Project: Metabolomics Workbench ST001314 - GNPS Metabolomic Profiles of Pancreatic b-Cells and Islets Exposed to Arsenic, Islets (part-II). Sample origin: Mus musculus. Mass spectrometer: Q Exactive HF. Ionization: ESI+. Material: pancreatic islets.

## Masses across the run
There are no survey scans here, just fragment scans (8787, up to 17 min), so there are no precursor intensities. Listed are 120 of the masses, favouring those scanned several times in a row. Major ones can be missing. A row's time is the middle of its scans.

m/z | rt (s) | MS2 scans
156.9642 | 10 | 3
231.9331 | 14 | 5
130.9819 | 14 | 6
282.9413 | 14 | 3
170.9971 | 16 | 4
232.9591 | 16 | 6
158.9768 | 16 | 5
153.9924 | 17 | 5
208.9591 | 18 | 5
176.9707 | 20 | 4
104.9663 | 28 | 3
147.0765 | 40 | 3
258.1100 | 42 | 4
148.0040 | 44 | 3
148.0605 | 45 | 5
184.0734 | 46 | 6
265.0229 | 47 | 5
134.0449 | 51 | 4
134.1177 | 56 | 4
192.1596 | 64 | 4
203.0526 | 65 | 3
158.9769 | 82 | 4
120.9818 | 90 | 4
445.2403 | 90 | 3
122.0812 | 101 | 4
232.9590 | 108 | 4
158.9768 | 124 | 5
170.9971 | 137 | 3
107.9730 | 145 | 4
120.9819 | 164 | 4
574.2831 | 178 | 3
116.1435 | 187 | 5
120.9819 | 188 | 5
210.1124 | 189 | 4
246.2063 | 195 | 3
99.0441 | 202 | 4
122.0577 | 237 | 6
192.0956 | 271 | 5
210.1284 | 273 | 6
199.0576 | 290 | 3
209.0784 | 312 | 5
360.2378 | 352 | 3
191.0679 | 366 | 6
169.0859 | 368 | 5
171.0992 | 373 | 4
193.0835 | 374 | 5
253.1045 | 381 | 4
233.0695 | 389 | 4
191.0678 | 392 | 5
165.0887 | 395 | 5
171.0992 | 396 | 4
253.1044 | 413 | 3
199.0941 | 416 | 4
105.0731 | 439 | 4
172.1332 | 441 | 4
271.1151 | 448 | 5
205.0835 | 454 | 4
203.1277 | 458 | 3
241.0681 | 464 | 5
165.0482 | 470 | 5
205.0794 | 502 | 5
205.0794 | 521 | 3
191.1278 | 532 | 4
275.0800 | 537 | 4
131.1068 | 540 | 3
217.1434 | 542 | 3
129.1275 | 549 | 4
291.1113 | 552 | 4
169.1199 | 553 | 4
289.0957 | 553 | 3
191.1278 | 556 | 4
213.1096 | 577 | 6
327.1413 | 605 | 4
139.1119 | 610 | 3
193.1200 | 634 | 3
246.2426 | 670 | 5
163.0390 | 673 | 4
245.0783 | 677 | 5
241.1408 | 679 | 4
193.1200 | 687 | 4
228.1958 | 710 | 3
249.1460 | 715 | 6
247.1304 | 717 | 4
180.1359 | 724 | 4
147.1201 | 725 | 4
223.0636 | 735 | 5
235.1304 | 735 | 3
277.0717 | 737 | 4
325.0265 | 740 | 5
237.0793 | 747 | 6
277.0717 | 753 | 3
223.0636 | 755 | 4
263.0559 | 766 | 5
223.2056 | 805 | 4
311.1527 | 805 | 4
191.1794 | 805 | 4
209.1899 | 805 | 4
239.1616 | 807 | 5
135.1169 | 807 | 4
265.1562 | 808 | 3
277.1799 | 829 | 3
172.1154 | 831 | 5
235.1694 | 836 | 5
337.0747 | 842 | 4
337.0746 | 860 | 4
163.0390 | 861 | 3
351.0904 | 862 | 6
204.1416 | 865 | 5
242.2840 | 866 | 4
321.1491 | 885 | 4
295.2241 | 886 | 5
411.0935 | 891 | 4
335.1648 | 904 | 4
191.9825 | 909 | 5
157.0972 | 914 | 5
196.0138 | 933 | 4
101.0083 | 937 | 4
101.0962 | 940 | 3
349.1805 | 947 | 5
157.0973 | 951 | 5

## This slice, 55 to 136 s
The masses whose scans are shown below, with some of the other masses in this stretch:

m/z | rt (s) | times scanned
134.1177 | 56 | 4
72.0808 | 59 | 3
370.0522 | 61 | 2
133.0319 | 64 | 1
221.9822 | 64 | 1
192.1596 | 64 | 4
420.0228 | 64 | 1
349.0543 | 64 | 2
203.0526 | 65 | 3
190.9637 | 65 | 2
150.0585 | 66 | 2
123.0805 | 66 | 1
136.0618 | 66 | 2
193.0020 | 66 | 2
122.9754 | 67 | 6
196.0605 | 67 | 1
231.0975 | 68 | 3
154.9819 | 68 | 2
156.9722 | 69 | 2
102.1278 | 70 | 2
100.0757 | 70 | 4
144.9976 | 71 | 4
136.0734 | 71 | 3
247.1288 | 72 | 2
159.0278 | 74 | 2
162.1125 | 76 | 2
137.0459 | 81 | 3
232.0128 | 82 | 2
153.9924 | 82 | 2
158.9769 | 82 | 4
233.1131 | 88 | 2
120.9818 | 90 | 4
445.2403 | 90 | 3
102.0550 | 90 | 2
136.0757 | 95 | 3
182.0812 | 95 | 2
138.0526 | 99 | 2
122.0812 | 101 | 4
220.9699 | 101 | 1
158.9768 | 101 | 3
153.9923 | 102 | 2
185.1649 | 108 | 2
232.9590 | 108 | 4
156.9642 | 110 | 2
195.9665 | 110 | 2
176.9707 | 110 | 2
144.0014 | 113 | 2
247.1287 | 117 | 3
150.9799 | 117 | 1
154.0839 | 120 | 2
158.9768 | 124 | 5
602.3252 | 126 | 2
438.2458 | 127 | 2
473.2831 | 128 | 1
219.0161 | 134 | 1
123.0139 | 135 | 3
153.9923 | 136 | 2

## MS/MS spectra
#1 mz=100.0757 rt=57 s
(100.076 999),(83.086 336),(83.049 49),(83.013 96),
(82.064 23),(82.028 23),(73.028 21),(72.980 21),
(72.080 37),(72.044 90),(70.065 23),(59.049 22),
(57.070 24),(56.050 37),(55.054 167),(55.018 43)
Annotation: Ion formula C5H10NO+; adduct and structure open.

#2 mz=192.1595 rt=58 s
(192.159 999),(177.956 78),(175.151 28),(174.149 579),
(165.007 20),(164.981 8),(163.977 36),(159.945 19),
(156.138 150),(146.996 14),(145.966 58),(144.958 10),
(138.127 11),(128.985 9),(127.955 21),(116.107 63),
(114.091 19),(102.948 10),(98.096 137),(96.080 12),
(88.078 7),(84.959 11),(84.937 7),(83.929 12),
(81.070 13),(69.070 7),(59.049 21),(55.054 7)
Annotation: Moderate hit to Triisopropanolamine, CC(O)CN(CC(C)O)CC(C)O; C9H21NO3 as [M+H]+. The formula is firmer than the structure.
Annotated peaks: 192.159 precursor | 174.149 C9H20NO2+ (H2O lost) | 156.138 C9H18NO+ (2 H2O lost) | 138.127 C9H16N+ (3 H2O lost) | 116.107 C6H14NO+ (C3H8O2 lost) | 114.091 C6H12NO+ | 98.096 C6H12N+ | 96.080 C6H10N+ | 81.070 C6H9+ | 59.049 C3H7O+

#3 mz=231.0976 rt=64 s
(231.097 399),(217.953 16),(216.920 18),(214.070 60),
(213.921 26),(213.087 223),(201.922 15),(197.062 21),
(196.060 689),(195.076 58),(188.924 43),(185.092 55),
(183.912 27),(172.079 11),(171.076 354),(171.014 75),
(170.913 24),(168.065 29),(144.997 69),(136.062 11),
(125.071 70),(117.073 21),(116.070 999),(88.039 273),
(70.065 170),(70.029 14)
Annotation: [M+H]+ of C9H14N2O5; probably Aspartyl-proline, NC(CC(=O)O)C(=O)N1CCCC1C(=O)O or a near isomer. (p = 0.71). Likely class: Carboxylic acids and derivatives.
Annotated peaks: 231.097 precursor | 214.070 C9H12NO5+ (NH3 lost) | 213.087 C9H13N2O4+ (H2O lost) | 196.060 C9H10NO4+ (H2O + NH3 lost) | 195.076 C9H11N2O3+ (2 H2O lost) | 185.092 C8H13N2O3+ (CH2O2 lost) | 171.076 C7H11N2O3+ (C2H4O2 lost) | 125.071 C6H9N2O+ | 116.070 C5H10NO2+ | 88.039 C3H6NO2+ | 70.065 C4H8N+

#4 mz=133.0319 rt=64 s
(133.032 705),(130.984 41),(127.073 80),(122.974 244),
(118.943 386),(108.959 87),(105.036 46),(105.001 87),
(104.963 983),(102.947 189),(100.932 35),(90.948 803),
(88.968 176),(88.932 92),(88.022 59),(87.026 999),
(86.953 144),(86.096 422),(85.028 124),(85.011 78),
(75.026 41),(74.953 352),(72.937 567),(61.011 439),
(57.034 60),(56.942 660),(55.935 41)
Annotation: Losses from the precursor: CH2O2 to 87.026, CH4S to 85.028.

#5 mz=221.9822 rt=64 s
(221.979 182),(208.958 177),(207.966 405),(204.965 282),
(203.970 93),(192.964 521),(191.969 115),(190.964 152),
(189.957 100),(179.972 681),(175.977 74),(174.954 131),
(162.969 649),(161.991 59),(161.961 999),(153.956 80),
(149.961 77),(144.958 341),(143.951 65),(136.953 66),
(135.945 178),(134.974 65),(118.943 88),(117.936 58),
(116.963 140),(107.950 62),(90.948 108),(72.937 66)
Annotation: Likely inorganic or metal-containing ion. (p = 0.80)

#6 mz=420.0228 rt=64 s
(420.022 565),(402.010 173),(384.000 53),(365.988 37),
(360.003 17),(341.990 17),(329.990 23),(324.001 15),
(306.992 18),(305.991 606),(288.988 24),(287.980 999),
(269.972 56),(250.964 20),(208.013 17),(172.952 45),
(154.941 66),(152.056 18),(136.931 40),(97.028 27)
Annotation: Level 4: C16H13F2N3O4S | [M+K]+.
Annotated peaks: 420.022 precursor | 402.010 C16H11F2KN3O3S+ (H2O lost) | 384.000 C16H9F2KN3O2S+ (2 H2O lost) | 287.980 C11H5F2KN3S+

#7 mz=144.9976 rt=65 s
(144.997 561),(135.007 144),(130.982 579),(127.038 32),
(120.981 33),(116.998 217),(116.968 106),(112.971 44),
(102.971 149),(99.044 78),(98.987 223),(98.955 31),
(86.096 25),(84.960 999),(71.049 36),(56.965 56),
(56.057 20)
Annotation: Likely inorganic or metal-containing ion. (p = 0.80)

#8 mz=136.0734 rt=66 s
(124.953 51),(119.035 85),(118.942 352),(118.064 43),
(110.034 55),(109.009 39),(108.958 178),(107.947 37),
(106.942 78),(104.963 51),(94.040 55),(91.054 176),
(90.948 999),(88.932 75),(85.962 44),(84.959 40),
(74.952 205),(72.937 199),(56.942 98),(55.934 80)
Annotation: Likely inorganic or metal-containing ion. (p = 0.80)

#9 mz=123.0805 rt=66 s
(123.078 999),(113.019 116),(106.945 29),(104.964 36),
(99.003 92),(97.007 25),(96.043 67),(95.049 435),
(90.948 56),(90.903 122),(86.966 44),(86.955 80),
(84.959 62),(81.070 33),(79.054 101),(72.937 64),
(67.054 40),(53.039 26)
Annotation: Losses from the precursor: C2H4 to 95.049. Formula candidates: C8H11O+, score 0.30.

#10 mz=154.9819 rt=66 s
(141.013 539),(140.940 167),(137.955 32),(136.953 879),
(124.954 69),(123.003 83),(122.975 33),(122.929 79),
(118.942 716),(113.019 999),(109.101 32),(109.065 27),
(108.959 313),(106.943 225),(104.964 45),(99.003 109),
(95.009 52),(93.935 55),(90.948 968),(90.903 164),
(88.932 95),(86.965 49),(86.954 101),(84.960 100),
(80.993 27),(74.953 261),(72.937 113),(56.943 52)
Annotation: Likely inorganic or metal-containing ion. (p = 0.80)

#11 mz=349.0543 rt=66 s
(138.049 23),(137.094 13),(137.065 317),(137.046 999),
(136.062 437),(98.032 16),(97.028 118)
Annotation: Unknown.

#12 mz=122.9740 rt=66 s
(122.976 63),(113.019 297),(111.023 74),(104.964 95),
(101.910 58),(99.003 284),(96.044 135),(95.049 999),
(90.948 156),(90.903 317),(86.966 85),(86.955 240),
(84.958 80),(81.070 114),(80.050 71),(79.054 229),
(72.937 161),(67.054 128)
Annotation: Losses from the precursor: CH4O to 90.948.

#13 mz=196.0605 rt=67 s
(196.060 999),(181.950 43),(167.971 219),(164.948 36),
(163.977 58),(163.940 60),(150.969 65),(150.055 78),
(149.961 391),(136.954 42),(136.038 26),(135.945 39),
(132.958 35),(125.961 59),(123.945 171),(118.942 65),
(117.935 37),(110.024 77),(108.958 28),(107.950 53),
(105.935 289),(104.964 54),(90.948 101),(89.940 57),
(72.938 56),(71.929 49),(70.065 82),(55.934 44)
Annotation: Ion formula C9H10NO4+; adduct and structure open. Possibly formed in the source. Much of the strong signal is not assigned to this ion.

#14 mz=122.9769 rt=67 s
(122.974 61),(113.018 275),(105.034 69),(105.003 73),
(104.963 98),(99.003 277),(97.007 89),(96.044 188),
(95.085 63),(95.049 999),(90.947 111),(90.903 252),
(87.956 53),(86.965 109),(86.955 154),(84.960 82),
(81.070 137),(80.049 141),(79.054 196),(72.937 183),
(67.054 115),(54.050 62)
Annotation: Losses from the precursor: 2 H2O to 86.955.

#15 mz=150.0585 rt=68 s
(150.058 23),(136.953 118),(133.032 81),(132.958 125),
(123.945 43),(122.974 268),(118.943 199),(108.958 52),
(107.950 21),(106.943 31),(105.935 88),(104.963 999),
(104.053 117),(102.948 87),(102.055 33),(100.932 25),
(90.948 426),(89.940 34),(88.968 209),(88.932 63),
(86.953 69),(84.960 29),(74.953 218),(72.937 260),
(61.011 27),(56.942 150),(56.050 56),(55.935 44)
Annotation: Ion formula C5H12NO2S+; adduct and structure open. Much of the strong signal is not assigned to this ion.

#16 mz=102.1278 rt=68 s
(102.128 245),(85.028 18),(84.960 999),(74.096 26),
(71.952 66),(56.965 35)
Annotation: Ion formula probably C6H16N+. Much of the strong signal is not assigned to this ion.

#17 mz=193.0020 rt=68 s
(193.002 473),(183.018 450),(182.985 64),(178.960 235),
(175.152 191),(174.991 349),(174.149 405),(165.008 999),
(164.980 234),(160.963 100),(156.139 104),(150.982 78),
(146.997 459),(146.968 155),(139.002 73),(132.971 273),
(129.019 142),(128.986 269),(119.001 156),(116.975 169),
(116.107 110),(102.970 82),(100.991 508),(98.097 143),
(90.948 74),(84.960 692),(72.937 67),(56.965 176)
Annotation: Likely calcium adduct ion: CaC4H9O6+. (p = 0.67)

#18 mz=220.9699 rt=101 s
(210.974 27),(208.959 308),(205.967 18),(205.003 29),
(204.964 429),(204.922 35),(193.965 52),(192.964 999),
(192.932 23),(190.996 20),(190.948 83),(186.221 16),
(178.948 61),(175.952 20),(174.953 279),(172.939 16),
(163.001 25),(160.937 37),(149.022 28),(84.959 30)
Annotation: Likely inorganic or metal-containing ion. (p = 0.65)

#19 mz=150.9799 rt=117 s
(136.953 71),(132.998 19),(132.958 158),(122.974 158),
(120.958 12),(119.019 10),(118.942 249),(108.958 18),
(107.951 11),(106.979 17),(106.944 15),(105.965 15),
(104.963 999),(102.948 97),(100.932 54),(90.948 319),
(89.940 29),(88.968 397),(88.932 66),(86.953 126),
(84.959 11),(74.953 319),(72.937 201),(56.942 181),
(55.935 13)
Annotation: Likely inorganic or metal-containing ion. (p = 0.80)

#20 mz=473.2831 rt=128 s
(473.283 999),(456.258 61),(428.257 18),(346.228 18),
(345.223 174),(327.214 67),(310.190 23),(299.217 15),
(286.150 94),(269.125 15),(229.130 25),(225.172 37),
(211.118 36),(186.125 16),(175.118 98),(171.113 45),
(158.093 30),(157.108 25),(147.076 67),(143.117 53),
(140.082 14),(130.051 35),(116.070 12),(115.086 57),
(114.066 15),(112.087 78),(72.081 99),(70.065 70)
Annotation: C19H37N8O6+; most likely C19H36N8O6 as [M+H]+. No structure assigned. (p = 0.99). Likely class: Polypeptides.
Annotated peaks: 473.283 precursor | 345.223 C14H29N6O4+ | 327.214 C14H27N6O3+ | 310.190 C17H22N6+• | 286.150 C11H20N5O4+ | 269.125 C11H17N4O4+ | 229.130 C9H17N4O3+ | 175.118 C6H15N4O2+ | 171.113 C8H15N2O2+ | 158.093 C6H12N3O2+ | 157.108 C6H13N4O+ | 147.076 C5H11N2O3+ | 143.117 C7H15N2O+ | 140.082 C6H10N3O+ | 130.051 C5H8NO3+ | 116.070 C5H10NO2+ | 115.086 C5H11N2O+ | 114.066 C4H8N3O+ | 112.087 C5H10N3+ | 72.081 C4H10N+ | 70.065 C4H8N+
Ranked candidates for C19H36N8O6 [M+H]+: CC(NC(=O)C(N)C(C)C)C(=O)NC(CCCNC(=N)N)C(=O)NC(CCC(N)=O)C(=O)O (in silico) (0.11) | not listed (0.89)

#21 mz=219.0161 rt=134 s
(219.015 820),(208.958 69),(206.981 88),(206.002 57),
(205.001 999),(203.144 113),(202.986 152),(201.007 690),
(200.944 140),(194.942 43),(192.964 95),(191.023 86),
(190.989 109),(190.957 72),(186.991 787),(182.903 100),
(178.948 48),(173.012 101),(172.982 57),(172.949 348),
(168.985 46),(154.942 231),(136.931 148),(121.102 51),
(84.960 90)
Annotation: Likely iron adduct ion: FeC4H14NO4Na+. (p = 0.86)

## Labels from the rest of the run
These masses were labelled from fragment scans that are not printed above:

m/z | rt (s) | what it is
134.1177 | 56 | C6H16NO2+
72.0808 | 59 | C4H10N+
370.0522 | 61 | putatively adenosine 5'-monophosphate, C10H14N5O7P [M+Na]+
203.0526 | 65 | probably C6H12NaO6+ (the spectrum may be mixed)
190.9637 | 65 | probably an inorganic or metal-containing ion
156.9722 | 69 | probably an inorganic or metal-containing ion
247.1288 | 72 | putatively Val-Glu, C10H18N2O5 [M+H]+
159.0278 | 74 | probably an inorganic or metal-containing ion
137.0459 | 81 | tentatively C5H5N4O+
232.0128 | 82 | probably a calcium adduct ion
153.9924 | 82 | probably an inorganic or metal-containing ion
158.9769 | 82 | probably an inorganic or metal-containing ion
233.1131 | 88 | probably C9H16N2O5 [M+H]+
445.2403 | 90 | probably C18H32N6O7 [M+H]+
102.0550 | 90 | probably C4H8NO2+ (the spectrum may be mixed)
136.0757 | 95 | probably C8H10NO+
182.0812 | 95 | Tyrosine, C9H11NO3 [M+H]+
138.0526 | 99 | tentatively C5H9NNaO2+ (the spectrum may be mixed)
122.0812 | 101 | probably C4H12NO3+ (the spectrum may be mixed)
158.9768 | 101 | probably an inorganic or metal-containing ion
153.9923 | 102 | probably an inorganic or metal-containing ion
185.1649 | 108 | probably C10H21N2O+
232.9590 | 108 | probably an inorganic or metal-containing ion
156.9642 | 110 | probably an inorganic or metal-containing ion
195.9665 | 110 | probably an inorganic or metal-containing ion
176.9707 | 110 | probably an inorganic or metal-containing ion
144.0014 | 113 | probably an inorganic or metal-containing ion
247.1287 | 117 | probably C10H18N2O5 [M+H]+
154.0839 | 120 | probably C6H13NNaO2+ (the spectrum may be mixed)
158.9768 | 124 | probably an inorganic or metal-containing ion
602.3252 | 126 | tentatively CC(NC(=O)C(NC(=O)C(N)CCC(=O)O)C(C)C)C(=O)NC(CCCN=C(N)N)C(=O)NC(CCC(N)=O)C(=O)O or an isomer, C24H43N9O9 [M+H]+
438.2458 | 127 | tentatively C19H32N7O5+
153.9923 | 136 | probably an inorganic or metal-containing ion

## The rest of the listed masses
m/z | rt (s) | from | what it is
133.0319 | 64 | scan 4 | unlabelled
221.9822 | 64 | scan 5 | probably an inorganic or metal-containing ion
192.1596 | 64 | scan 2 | tentatively Triisopropanolamine or an isomer, C9H21NO3 [M+H]+, usually a lab contaminant
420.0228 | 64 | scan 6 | probably C16H13F2N3O4S [M+K]+
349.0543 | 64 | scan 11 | unlabelled
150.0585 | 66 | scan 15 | probably C5H12NO2S+ (the spectrum may be mixed)
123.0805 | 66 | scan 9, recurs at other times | unlabelled (perhaps background, or a peak's tail)
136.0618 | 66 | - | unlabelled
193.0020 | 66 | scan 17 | probably a calcium adduct ion
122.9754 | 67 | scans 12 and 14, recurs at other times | unlabelled (perhaps background, or a peak's tail)
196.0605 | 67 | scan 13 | probably C9H10NO4+ (the spectrum may be mixed)
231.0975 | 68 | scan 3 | likely Aspartyl-proline or an isomer, C9H14N2O5 [M+H]+
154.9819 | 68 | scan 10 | probably an inorganic or metal-containing ion
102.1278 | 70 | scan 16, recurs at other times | tentatively C6H16N+ (the spectrum may be mixed) (perhaps background, or a peak's tail)
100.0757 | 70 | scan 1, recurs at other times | probably C5H10NO+ (perhaps background, or a peak's tail)
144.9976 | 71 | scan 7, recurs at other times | probably an inorganic or metal-containing ion (perhaps background, or a peak's tail)
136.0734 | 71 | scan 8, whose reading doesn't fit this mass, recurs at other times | unlabelled (perhaps background, or a peak's tail)
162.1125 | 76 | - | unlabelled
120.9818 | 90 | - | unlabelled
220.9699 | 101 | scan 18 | probably an inorganic or metal-containing ion
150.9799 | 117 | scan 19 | probably an inorganic or metal-containing ion
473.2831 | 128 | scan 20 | probably C19H36N8O6 [M+H]+
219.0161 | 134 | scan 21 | probably an iron adduct ion
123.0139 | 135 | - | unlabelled